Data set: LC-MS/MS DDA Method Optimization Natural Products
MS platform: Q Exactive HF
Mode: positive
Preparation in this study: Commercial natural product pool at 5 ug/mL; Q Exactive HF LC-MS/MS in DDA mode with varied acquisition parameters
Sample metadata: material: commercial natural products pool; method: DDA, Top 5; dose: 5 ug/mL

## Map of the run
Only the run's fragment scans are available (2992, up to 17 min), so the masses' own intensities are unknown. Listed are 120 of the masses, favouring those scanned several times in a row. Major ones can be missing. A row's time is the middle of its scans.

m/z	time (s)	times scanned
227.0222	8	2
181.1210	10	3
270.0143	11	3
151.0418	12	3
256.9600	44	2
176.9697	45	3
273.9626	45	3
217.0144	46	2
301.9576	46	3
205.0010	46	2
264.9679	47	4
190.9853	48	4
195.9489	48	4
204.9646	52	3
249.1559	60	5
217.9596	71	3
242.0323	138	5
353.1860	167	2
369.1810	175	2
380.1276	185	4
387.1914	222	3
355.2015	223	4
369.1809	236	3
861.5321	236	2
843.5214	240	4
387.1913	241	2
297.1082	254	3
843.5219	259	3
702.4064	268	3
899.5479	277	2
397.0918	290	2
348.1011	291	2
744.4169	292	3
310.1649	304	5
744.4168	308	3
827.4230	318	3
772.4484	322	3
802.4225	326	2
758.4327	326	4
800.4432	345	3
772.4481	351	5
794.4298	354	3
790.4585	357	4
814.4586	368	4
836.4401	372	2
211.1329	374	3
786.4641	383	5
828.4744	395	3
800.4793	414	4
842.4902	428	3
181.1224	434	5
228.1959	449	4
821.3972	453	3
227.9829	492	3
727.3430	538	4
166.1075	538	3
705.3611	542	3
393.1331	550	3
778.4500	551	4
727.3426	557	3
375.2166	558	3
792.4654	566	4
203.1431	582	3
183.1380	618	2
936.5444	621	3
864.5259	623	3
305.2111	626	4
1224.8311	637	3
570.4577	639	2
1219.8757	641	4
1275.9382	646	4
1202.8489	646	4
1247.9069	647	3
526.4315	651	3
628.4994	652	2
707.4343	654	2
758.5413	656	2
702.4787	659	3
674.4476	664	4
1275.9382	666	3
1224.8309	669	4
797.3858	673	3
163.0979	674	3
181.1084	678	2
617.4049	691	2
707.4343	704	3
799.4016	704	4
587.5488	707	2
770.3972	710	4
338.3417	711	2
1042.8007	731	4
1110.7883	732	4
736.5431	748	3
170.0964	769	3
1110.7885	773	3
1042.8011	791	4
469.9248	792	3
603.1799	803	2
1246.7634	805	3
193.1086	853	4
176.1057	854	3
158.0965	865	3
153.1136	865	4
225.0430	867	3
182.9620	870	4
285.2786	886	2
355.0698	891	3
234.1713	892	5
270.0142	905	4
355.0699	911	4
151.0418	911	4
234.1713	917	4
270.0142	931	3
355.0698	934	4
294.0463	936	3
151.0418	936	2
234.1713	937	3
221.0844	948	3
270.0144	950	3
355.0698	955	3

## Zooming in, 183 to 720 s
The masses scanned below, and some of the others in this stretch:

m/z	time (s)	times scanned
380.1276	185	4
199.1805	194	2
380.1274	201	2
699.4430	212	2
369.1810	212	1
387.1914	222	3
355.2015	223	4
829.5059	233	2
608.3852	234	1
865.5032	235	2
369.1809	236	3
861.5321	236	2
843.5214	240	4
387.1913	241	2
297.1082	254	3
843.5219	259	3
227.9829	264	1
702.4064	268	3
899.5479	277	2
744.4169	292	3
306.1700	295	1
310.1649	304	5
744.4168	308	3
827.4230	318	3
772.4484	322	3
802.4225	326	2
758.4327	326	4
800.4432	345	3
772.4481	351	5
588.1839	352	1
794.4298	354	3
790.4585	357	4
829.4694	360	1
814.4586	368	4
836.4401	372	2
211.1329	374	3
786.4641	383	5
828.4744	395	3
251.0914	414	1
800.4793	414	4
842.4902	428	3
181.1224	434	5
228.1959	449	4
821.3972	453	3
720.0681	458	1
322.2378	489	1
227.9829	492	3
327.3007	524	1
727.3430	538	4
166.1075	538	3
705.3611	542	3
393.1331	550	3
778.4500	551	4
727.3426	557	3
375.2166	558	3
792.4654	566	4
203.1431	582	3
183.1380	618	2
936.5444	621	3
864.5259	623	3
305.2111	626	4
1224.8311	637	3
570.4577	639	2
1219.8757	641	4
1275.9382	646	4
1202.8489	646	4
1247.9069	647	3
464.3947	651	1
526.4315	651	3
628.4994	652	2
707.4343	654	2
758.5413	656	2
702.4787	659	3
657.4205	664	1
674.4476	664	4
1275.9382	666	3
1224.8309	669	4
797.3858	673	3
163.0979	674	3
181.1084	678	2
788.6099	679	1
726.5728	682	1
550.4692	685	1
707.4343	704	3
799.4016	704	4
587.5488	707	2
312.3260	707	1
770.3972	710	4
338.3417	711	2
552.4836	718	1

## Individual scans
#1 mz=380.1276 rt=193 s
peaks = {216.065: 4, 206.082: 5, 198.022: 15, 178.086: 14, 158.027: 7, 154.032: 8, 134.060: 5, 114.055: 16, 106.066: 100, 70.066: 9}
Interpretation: C17H22N3O5S+; most likely C17H21N3O5S as [M+H]+. No structure assigned.
Possible structures for C17H21N3O5S [M+H]+ (probability):
COC(=O)C(NC(=O)C(N)c1ccccc1)C1NC(C(=O)O)=C(C)CS1 (in silico) 0.07
COC1(NC(=O)C(N)c2ccccc2)C(=O)N2C(C(=O)O)C(C)(C)SC21 0.06
not listed 0.87
Peak assignments:
206.082 C11H12NO3+
198.022 C8H8NO3S+
178.086 C10H12NO2+
158.027 C6H8NO2S+
154.032 C7H8NOS+
134.060 C8H8NO+
114.055 C5H8NO2+
106.066 C7H8N+
70.066 C4H8N+

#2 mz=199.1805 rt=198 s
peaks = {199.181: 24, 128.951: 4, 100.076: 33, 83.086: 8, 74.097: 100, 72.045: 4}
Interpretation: C11H23N2O+; most likely C11H22N2O as [M+H]+. No structure assigned.
Possible structures for C11H22N2O [M+H]+ (probability):
3-cyclohexyl-1,1-diethylurea, CCN(CC)C(=O)NC1CCCCC1 0.20
not listed 0.80
Peak assignments:
199.181 C11H23N2O+ (precursor)
100.076 C5H10NO+
83.086 C6H11+
74.097 C4H12N+
72.045 C3H6NO+

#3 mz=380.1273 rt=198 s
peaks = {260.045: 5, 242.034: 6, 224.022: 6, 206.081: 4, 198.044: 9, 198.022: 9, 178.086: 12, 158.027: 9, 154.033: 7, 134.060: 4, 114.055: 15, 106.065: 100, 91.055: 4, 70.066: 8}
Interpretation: C17H22N3O5S+; most likely C17H21N3O5S as [M+H]+. No structure assigned.
Possible structures for C17H21N3O5S [M+H]+ (probability):
COC(=O)C(NC(=O)C(N)c1ccccc1)C1NC(C(=O)O)=C(C)CS1 (in silico) 0.07
COC1(NC(=O)C(N)c2ccccc2)C(=O)N2C(C(=O)O)C(C)(C)SC21 0.06
not listed 0.87
Peak assignments:
206.081 C11H12NO3+
198.044 C5H12NO5S+
198.022 C8H8NO3S+
178.086 C10H12NO2+
158.027 C6H8NO2S+
154.033 C7H8NOS+
134.060 C8H8NO+
114.055 C5H8NO2+
106.065 C7H8N+
91.055 C7H7+
70.066 C4H8N+

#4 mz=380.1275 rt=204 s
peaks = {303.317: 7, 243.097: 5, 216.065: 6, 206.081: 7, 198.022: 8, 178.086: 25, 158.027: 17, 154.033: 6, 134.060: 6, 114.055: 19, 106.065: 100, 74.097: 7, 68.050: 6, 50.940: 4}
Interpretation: Tentative composition C17H22N3O5S+.
Peak assignments:
206.081 C11H12NO3+
198.022 C8H8NO3S+
178.086 C10H12NO2+
158.027 C6H8NO2S+
154.033 C7H8NOS+
134.060 C8H8NO+
114.055 C5H8NO2+
106.065 C7H8N+
74.097 C4H12N+
68.050 C4H6N+

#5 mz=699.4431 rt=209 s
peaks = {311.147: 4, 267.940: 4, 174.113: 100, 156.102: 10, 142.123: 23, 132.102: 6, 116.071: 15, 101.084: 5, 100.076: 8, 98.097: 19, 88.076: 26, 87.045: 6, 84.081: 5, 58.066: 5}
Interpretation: Level 2: C36H62N2O11 | [M+H]+ | COC1C(O)CC(=O)OC(C)CC=CC=CC(OC2CCC(N(C)C)C(C)O2)C(C)CC(CC=O)C1OC1OC(C)C(O)C(N(C)C)C1O.
Peak assignments:
174.113 C8H16NO3+ (*C1OC(C)C(O)C(N(C)C)C1O)
156.102 C8H14NO2+
142.123 C8H16NO+ (*C1CCC(N(C)C)C(C)O1)
132.102 C6H14NO2+
116.071 C5H10NO2+
100.076 C5H10NO+
98.097 C6H12N+
88.076 C4H10NO+
84.081 C5H10N+
58.066 C3H8N+

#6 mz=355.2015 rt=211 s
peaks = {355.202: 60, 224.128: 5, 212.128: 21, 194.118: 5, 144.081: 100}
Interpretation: [M+H]+, C21H26N2O3, COC(=O)C1C(O)CCC2CN3CCc4c([nH]c5ccccc45)C3CC21, Yohimbine [level 2].
Peak assignments:
355.202 C21H27N2O3+ (precursor)
224.128 C12H18NO3+
212.128 C11H18NO3+
194.118 C11H16NO2+
144.081 C10H10N+

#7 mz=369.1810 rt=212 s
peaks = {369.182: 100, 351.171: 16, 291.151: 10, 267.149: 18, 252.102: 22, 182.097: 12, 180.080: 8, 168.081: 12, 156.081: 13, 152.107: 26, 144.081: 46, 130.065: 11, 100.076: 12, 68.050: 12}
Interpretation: C21H25N2O4+; most likely C21H24N2O4 as [M+H]+. No structure assigned.
Peak assignments:
369.182 C21H25N2O4+ (precursor)
351.171 C21H23N2O3+
291.151 C19H19N2O+
267.149 C17H19N2O+
252.102 C16H14NO2+
182.097 C13H12N+
168.081 C12H10N+
156.081 C11H10N+
152.107 C9H14NO+
144.081 C10H10N+
130.065 C9H8N+
100.076 C5H10NO+
68.050 C4H6N+

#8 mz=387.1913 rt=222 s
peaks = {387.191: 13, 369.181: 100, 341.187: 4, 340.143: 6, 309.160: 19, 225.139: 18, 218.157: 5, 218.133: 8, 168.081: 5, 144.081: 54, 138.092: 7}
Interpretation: C21H27N2O5+; most likely C21H26N2O5 as [M+H]+. No structure assigned.
Peak assignments:
387.191 C21H27N2O5+ (precursor)
369.181 C21H25N2O4+
309.160 C19H21N2O2+
225.139 C15H17N2+
168.081 C12H10N+
144.081 C10H10N+
138.092 C8H12NO+

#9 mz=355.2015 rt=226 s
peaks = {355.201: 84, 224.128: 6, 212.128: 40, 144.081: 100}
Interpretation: C21H26N2O3, seen as [M+H]+. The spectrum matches Yohimbine, COC(=O)C1C(O)CCC2CN3CCc4c([nH]c5ccccc45)C3CC21 (MSI level 2).
Peak assignments:
355.201 C21H27N2O3+ (precursor)
224.128 C12H18NO3+
212.128 C11H18NO3+
144.081 C10H10N+

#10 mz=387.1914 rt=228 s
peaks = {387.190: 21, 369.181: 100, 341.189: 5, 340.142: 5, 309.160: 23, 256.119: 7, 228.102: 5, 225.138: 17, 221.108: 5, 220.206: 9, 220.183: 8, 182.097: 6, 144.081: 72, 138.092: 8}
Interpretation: C21H27N2O5+; most likely C21H26N2O5 as [M+H]+. No structure assigned.
Peak assignments:
387.190 C21H27N2O5+ (precursor)
369.181 C21H25N2O4+
309.160 C19H21N2O2+
256.119 C12H18NO5+
228.102 C14H14NO2+
225.138 C15H17N2+
221.108 C15H13N2+
182.097 C13H12N+
144.081 C10H10N+
138.092 C8H12NO+

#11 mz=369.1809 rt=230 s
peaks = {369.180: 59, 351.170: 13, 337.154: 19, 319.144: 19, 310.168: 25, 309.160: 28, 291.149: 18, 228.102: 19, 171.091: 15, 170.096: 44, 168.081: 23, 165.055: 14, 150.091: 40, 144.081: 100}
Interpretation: Composition C21H25N2O4+; not identified further.
Peak assignments:
369.180 C21H25N2O4+ (precursor)
319.144 C20H19N2O2+
310.168 C19H22N2O2+•
309.160 C19H21N2O2+
291.149 C19H19N2O+
228.102 C14H14NO2+
171.091 C11H11N2+
170.096 C12H12N+
168.081 C12H10N+
165.055 C9H9O3+
150.091 C9H12NO+
144.081 C10H10N+

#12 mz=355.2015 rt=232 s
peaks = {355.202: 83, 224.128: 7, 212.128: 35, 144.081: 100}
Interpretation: [M+H]+, C21H26N2O3, COC(=O)C1C(O)CCC2CN3CCc4c([nH]c5ccccc45)C3CC21, Yohimbine [level 2].
Peak assignments:
355.202 C21H27N2O3+ (precursor)
224.128 C12H18NO3+
212.128 C11H18NO3+
144.081 C10H10N+

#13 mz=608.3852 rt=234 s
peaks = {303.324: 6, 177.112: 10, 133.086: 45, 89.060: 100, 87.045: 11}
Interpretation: Best structure, with high confidence: HO-PEG13-OH, OCCOCCOCCOCCOCCOCCOCCOCCOCCOCCOCCOCCOCCO (C26H54O14, [M+NH4]+).
Possible structures for C26H54O14 [M+NH4]+ (probability):
HO-PEG13-OH, OCCOCCOCCOCCOCCOCCOCCOCCOCCOCCOCCOCCOCCO 0.97
not listed 0.03
Peak assignments:
177.112 C8H17O4+ (*CCOCCOCCOCCO)
133.086 C6H13O3+ (*CCOCCOCCO)
89.060 C4H9O2+ (*CCOCCO)
87.045 C4H7O2+

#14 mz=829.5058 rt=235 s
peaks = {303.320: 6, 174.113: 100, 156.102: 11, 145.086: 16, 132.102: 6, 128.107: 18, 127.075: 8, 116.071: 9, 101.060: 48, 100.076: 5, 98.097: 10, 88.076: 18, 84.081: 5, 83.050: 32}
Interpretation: Composition C42H73N2O14+; not identified further.
Peak assignments:
174.113 C8H16NO3+
156.102 C8H14NO2+
145.086 C7H13O3+
132.102 C6H14NO2+
128.107 C7H14NO+
127.075 C7H11O2+
116.071 C5H10NO2+
101.060 C5H9O2+
100.076 C5H10NO+
98.097 C6H12N+
88.076 C4H10NO+
84.081 C5H10N+
83.050 C5H7O+

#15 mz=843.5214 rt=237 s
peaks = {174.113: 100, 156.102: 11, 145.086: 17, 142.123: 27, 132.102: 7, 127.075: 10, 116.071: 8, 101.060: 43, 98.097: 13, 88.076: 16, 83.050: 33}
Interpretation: Neutral formula C43H74N2O14 ([M+H]+); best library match Spiramycin, SMILES COC1C(O)CC(=O)OC(C)CC=CC=CC(OC2CCC(N(C)C)C(C)O2)C(C)CC(CC=O)C1OC1OC(C)C(OC2CC(C)(O)C(O)C(C)O2)C(N(C)C)C1O.
Peak assignments:
174.113 C8H16NO3+
156.102 C8H14NO2+
145.086 C7H13O3+ (*C1CC(C)(O)C(O)C(C)O1)
142.123 C8H16NO+ (*C1CCC(N(C)C)C(C)O1)
132.102 C6H14NO2+
127.075 C7H11O2+
116.071 C5H10NO2+
101.060 C5H9O2+
98.097 C6H12N+
88.076 C4H10NO+
83.050 C5H7O+

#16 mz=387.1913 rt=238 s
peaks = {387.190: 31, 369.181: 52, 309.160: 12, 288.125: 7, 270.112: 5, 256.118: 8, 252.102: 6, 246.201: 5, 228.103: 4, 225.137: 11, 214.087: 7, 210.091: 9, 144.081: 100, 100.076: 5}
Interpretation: C21H27N2O5+; most likely C21H26N2O5 as [M+H]+. No structure assigned.
Peak assignments:
387.190 C21H27N2O5+ (precursor)
369.181 C21H25N2O4+
309.160 C19H21N2O2+
270.112 C16H16NO3+
256.118 C12H18NO5+
252.102 C16H14NO2+
228.103 C14H14NO2+
225.137 C12H19NO3+•
214.087 C13H12NO2+
210.091 C14H12NO+
144.081 C10H10N+
100.076 C5H10NO+

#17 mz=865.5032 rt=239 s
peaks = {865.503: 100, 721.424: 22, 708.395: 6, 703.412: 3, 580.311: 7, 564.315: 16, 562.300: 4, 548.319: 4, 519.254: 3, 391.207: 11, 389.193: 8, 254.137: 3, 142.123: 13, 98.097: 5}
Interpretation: Appears at about the same time as scan 15, and the two masses fit one molecule, C43H74N2O14, as [M+H]+ there and [M+Na]+ here. C43H74N2O14, seen as [M+Na]+. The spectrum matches Spiramycin, COC1C(O)CC(=O)OC(C)CC=CC=CC(OC2CCC(N(C)C)C(C)O2)C(C)CC(CC=O)C1OC1OC(C)C(OC2CC(C)(O)C(O)C(C)O2)C(N(C)C)C1O (MSI level 2).
Peak assignments:
865.503 C43H74N2NaO14+ (precursor)
721.424 C36H62N2NaO11+
564.315 C28H47NNaO9+
562.300 C28H45NNaO9+
548.319 C28H47NNaO8+
254.137 C11H21NNaO4+
142.123 C8H16NO+ (*C1CCC(N(C)C)C(C)O1)
98.097 C6H12N+

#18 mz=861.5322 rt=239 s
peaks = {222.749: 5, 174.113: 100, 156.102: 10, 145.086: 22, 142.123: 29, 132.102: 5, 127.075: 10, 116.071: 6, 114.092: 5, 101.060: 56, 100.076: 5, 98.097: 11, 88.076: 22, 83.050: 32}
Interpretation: Composition C43H77N2O15+; not identified further.
Peak assignments:
174.113 C8H16NO3+
156.102 C8H14NO2+
145.086 C7H13O3+
142.123 C8H16NO+
132.102 C6H14NO2+
127.075 C7H11O2+
116.071 C5H10NO2+
114.092 C6H12NO+
101.060 C5H9O2+
100.076 C5H10NO+
98.097 C6H12N+
88.076 C4H10NO+
83.050 C5H7O+

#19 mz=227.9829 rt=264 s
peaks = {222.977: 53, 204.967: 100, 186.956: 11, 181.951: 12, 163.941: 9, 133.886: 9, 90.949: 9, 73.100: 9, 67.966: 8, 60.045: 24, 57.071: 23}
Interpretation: Likely inorganic or metal-containing ion.

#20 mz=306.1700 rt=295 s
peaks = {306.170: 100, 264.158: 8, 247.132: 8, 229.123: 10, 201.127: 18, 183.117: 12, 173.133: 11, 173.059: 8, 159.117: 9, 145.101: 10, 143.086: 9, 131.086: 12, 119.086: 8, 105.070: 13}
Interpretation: Composition C17H24NO4+; not identified further.
Peak assignments:
306.170 C17H24NO4+ (precursor)
247.132 C15H19O3+
229.123 C15H17O2+
201.127 C14H17O+
183.117 C14H15+
173.133 C13H17+
173.059 C11H9O2+
159.117 C12H15+
145.101 C11H13+
143.086 C11H11+
131.086 C10H11+
119.086 C9H11+
105.070 C8H9+

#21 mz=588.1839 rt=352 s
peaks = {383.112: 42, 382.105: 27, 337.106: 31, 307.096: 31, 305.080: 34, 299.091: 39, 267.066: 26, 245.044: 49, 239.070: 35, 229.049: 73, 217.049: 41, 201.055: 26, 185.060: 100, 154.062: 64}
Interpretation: Unassigned.

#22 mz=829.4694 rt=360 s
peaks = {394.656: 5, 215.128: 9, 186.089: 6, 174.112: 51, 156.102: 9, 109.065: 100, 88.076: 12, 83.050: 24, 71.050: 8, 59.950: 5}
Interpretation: Composition C41H69N2O15+; not identified further.
Peak assignments:
215.128 C11H19O4+
174.112 C8H16NO3+
156.102 C8H14NO2+
109.065 C7H9O+
88.076 C4H10NO+
83.050 C5H7O+
71.050 C4H7O+

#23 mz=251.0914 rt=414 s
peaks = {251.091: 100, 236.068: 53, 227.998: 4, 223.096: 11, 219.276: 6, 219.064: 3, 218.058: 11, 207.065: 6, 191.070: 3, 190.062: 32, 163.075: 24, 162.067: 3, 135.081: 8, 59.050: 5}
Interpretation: Composition C13H15O5+; not identified further.
Peak assignments:
251.091 C13H15O5+ (precursor)
236.068 C12H12O5+•
223.096 C12H15O4+
219.064 C12H11O4+
218.058 C12H10O4+•
207.065 C11H11O4+
191.070 C11H11O3+
190.062 C11H10O3+•
163.075 C10H11O2+
135.081 C9H11O+
59.050 C3H7O+

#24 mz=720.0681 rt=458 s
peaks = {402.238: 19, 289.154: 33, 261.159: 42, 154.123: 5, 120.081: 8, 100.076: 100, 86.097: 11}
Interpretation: Small ions: 154.123 C9H16NO+, 120.081 C8H10N+, 100.076 C5H10NO+, 86.097 C5H12N+.

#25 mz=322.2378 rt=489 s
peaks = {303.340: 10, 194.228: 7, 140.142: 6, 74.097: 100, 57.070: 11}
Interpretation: Composition C19H32NO3+; not identified further.
Peak assignments:
74.097 C4H12N+
57.070 C4H9+

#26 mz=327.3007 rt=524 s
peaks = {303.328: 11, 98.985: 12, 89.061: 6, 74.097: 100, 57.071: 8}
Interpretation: Composition C19H39N2O2+; not identified further.
Peak assignments:
74.097 C4H12N+
57.071 C4H9+

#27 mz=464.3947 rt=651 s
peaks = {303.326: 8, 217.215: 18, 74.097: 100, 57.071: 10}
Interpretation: Composition C25H54NO6+; not identified further. This ion alone may not settle the call.
Peak assignments:
74.097 C4H12N+
57.071 C4H9+

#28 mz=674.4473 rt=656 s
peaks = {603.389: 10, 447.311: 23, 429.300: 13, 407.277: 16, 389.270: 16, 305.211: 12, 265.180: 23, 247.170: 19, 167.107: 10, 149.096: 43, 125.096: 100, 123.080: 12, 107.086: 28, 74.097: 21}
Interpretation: Composition C35H64NO11+; not identified further.
Peak assignments:
603.389 C35H55O8+
305.211 C19H29O3+
265.180 C16H25O3+
247.170 C16H23O2+
167.107 C10H15O2+
149.096 C10H13O+
125.096 C8H13O+
123.080 C8H11O+
107.086 C8H11+

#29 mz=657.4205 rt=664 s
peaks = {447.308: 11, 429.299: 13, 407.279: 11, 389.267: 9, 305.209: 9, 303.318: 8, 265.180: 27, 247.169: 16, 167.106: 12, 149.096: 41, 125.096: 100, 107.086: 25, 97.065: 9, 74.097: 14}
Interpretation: [M+H]+ of C35H60O11; a weak lead is Monensin B, COC(C(C)C(=O)O)C(C)C1OC2(CCC(C)(C3CCC(C)(C4OC(C5OC(O)(CO)C(C)CC5C)CC4C)O3)O2)CC(O)C1C or something close to it. Likely class: Fatty Acyls.
Possible structures for C35H60O11 [M+H]+ (probability):
Monensin B, COC(C(C)C(=O)O)C(C)C1OC2(CCC(C)(C3CCC(C)(C4OC(C5OC(O)(CO)C(C)CC5C)CC4C)O3)O2)CC(O)C1C 0.28
CCC1(C2OC(C3OC(O)(CO)C(C)CC3C)CC2C)CCC(C2(C)CCC3(CC(O)C(C)C(C(C)C(O)C(C)C(=O)O)O3)O2)O1 0.03
not listed 0.69
Peak assignments:
407.279 C24H39O5+
265.180 C16H25O3+
247.169 C16H23O2+
167.106 C10H15O2+
149.096 C10H13O+
125.096 C8H13O+
107.086 C8H11+
97.065 C6H9O+

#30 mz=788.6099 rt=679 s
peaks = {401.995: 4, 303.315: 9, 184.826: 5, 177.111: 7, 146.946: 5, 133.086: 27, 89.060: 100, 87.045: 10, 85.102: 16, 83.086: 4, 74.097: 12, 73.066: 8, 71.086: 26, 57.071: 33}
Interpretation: C40H86NO13+; most likely C40H82O13 as [M+NH4]+. No structure assigned.
Possible structures for C40H82O13 [M+NH4]+ (probability):
CCCCCCCCCCCCCCCCOCCOCCOCCOCCOCCOCCOCCOCCOCCOCCOCCOCCO 0.48
CCCCCCCCCCCCC(CC)COCCOCCOCCOCCOCCOCCOCCOCCOCCOCCOCCOCCO 0.03
not listed 0.49
Peak assignments:
133.086 C6H13O3+
89.060 C4H9O2+
87.045 C4H7O2+
85.102 C6H13+
83.086 C6H11+
73.066 C4H9O+
71.086 C5H11+
57.071 C4H9+

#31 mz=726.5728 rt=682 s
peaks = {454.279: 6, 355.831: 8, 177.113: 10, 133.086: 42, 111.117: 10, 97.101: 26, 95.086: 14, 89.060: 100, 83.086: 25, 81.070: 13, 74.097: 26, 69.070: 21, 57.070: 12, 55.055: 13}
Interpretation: Composition C38H80NO11+; not identified further.
Peak assignments:
111.117 C8H15+
97.101 C7H13+
95.086 C7H11+
83.086 C6H11+
81.070 C6H9+
69.070 C5H9+
57.070 C4H9+
55.055 C4H7+

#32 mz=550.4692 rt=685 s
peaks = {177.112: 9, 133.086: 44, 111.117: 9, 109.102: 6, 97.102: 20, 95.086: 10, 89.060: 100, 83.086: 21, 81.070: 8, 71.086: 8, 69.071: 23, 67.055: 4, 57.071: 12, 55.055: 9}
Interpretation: [M+NH4]+ of C30H60O7; a weak lead is CCCCCCCCC=CCCCCCCCCOCCOCCOCCOCCOCCOCCO or something close to it.
Peak assignments:
111.117 C8H15+
109.102 C8H13+
97.102 C7H13+
95.086 C7H11+
83.086 C6H11+
81.070 C6H9+
71.086 C5H11+
69.071 C5H9+
67.055 C5H7+
57.071 C4H9+
55.055 C4H7+

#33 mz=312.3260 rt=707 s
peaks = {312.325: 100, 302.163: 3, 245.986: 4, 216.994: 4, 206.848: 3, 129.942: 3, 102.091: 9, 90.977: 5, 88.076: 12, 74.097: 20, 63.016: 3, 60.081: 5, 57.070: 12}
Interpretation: C20H42NO+; most likely C20H41NO as [M+H]+. No structure assigned. Likely class: Fatty Acyls.
Peak assignments:
312.325 C20H42NO+ (precursor)
102.091 C5H12NO+
88.076 C4H10NO+
74.097 C4H12N+
60.081 C3H10N+
57.070 C4H9+

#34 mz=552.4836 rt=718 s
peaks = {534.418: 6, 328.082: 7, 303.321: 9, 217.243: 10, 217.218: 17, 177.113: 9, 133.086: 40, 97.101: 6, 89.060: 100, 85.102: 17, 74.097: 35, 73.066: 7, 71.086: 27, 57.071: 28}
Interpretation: Composition C30H66NO7+; not identified further.
Peak assignments:
97.101 C7H13+
85.102 C6H13+
73.066 C4H9O+
71.086 C5H11+
57.071 C4H9+

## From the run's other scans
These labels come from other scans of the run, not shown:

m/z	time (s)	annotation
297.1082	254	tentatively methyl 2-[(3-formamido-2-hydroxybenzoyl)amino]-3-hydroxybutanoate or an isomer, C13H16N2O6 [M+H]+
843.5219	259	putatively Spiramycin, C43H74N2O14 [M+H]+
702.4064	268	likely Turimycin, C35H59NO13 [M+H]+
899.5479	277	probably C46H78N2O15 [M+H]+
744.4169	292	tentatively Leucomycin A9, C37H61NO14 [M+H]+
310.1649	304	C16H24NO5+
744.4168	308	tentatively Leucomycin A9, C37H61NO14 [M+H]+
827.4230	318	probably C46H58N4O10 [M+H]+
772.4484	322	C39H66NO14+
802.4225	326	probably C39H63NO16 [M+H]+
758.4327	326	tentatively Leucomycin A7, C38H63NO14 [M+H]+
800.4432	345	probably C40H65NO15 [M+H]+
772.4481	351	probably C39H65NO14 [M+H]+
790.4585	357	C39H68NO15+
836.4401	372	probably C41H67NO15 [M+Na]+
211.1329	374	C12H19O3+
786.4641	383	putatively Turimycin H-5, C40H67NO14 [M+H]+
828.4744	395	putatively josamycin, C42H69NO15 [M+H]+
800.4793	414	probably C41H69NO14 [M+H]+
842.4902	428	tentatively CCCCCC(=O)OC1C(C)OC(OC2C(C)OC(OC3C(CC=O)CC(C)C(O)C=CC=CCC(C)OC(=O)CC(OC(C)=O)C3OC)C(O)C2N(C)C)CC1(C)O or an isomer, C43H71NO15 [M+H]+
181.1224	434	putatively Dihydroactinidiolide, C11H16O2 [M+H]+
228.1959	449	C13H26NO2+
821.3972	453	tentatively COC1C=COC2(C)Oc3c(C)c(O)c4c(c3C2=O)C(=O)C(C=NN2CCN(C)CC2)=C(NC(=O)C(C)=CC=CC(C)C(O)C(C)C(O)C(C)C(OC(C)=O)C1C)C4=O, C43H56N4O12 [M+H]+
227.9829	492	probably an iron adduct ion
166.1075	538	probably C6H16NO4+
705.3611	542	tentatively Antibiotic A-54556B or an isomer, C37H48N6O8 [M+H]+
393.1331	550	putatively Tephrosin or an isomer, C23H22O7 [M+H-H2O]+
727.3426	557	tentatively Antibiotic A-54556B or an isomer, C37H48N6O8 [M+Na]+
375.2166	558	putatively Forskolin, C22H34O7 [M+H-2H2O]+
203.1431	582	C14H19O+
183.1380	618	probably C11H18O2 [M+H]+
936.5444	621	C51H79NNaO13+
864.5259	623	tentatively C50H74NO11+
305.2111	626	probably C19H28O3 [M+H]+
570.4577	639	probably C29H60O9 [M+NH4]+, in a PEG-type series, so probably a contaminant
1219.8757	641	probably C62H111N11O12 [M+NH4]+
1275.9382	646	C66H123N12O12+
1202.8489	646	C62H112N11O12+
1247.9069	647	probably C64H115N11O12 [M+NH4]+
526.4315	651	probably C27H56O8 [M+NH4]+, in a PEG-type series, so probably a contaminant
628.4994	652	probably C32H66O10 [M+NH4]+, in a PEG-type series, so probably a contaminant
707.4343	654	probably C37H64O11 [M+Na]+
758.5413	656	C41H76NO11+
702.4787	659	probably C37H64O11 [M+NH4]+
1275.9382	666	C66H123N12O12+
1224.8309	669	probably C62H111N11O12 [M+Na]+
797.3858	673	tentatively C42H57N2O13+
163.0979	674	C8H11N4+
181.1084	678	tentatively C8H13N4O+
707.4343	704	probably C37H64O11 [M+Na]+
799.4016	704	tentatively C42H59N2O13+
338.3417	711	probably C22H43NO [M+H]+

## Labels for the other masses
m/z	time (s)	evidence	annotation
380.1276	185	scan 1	probably C17H21N3O5S [M+H]+
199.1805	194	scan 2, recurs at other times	probably C11H22N2O [M+H]+ (perhaps background, or a peak's tail)
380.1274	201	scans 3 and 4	probably C17H21N3O5S [M+H]+
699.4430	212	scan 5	putatively COC1C(O)CC(=O)OC(C)CC=CC=CC(OC2CCC(N(C)C)C(C)O2)C(C)CC(CC=O)C1OC1OC(C)C(O)C(N(C)C)C1O, C36H62N2O11 [M+H]+
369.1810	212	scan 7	probably C21H24N2O4 [M+H]+
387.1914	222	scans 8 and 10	probably C21H26N2O5 [M+H]+
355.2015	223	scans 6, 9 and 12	putatively Yohimbine, C21H26N2O3 [M+H]+
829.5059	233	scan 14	C42H73N2O14+
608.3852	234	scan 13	HO-PEG13-OH, C26H54O14 [M+NH4]+, usually a lab contaminant
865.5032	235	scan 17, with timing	probably [M+Na]+ of the molecule that gives 843.5214 (putatively Spiramycin)
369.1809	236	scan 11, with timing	probably [M+H-H2O]+ of the molecule that gives 387.1913 (C21H26N2O5)
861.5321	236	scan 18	C43H77N2O15+
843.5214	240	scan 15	putatively Spiramycin, C43H74N2O14 [M+H]+
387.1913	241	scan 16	probably C21H26N2O5 [M+H]+
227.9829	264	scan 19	probably an inorganic or metal-containing ion
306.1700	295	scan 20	C17H24NO4+
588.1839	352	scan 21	unknown
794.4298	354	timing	probably [M+Na]+ of the molecule that gives 772.4481 (C39H65NO14)
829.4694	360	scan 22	C41H69N2O15+
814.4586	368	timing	probably [M+H]+ of the molecule that gives 836.4401 (C41H67NO15)
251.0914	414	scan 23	C13H15O5+
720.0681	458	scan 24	unknown
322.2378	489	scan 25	C19H32NO3+
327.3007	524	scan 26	C19H39N2O2+
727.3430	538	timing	probably [M+Na]+ of the molecule that gives 705.3611 (tentatively Antibiotic A-54556B or an isomer)
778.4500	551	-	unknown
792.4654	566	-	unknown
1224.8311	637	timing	probably [M+Na]+ of the molecule that gives 1219.8757 (C62H111N11O12)
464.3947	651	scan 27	probably C25H54NO6+
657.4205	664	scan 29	tentatively Monensin B or an isomer, C35H60O11 [M+H]+
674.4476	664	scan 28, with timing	probably [M+NH4]+ of the molecule that gives 657.4205 (tentatively Monensin B or an isomer)
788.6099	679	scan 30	probably C40H82O13 [M+NH4]+, in a PEG-type series, so probably a contaminant
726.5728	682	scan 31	C38H80NO11+, in a PEG-type series, so probably a contaminant
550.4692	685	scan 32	tentatively CCCCCCCCC=CCCCCCCCCOCCOCCOCCOCCOCCOCCO or an isomer, C30H60O7 [M+NH4]+, usually a lab contaminant
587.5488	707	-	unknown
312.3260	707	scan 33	probably C20H41NO [M+H]+
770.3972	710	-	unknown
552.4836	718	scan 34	C30H66NO7+

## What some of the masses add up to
- At 240 s, 2 masses probably come from one molecule, putatively Spiramycin (C43H74N2O14): 843.5214 [M+H]+ and 865.5032 [M+Na]+.
- At 241 s, 2 masses probably come from one molecule, C21H26N2O5: 387.1913 [M+H]+ and 369.1809 [M+H-H2O]+.
- At 351 s, 2 masses probably come from one molecule, C39H65NO14: 772.4481 [M+H]+ and 794.4298 [M+Na]+.
- At 372 s, 2 masses probably come from one molecule, C41H67NO15: 836.4401 [M+Na]+ and 814.4586 [M+H]+.
- At 542 s, 2 masses probably come from one molecule, tentatively Antibiotic A-54556B or an isomer (C37H48N6O8): 705.3611 [M+H]+ and 727.3430 [M+Na]+.
- At 641 s, 2 masses probably come from one molecule, C62H111N11O12: 1219.8757 [M+NH4]+ and 1224.8311 [M+Na]+.
- At 664 s, 2 masses probably come from one molecule, tentatively Monensin B or an isomer (C35H60O11): 657.4205 [M+H]+ and 674.4476 [M+NH4]+.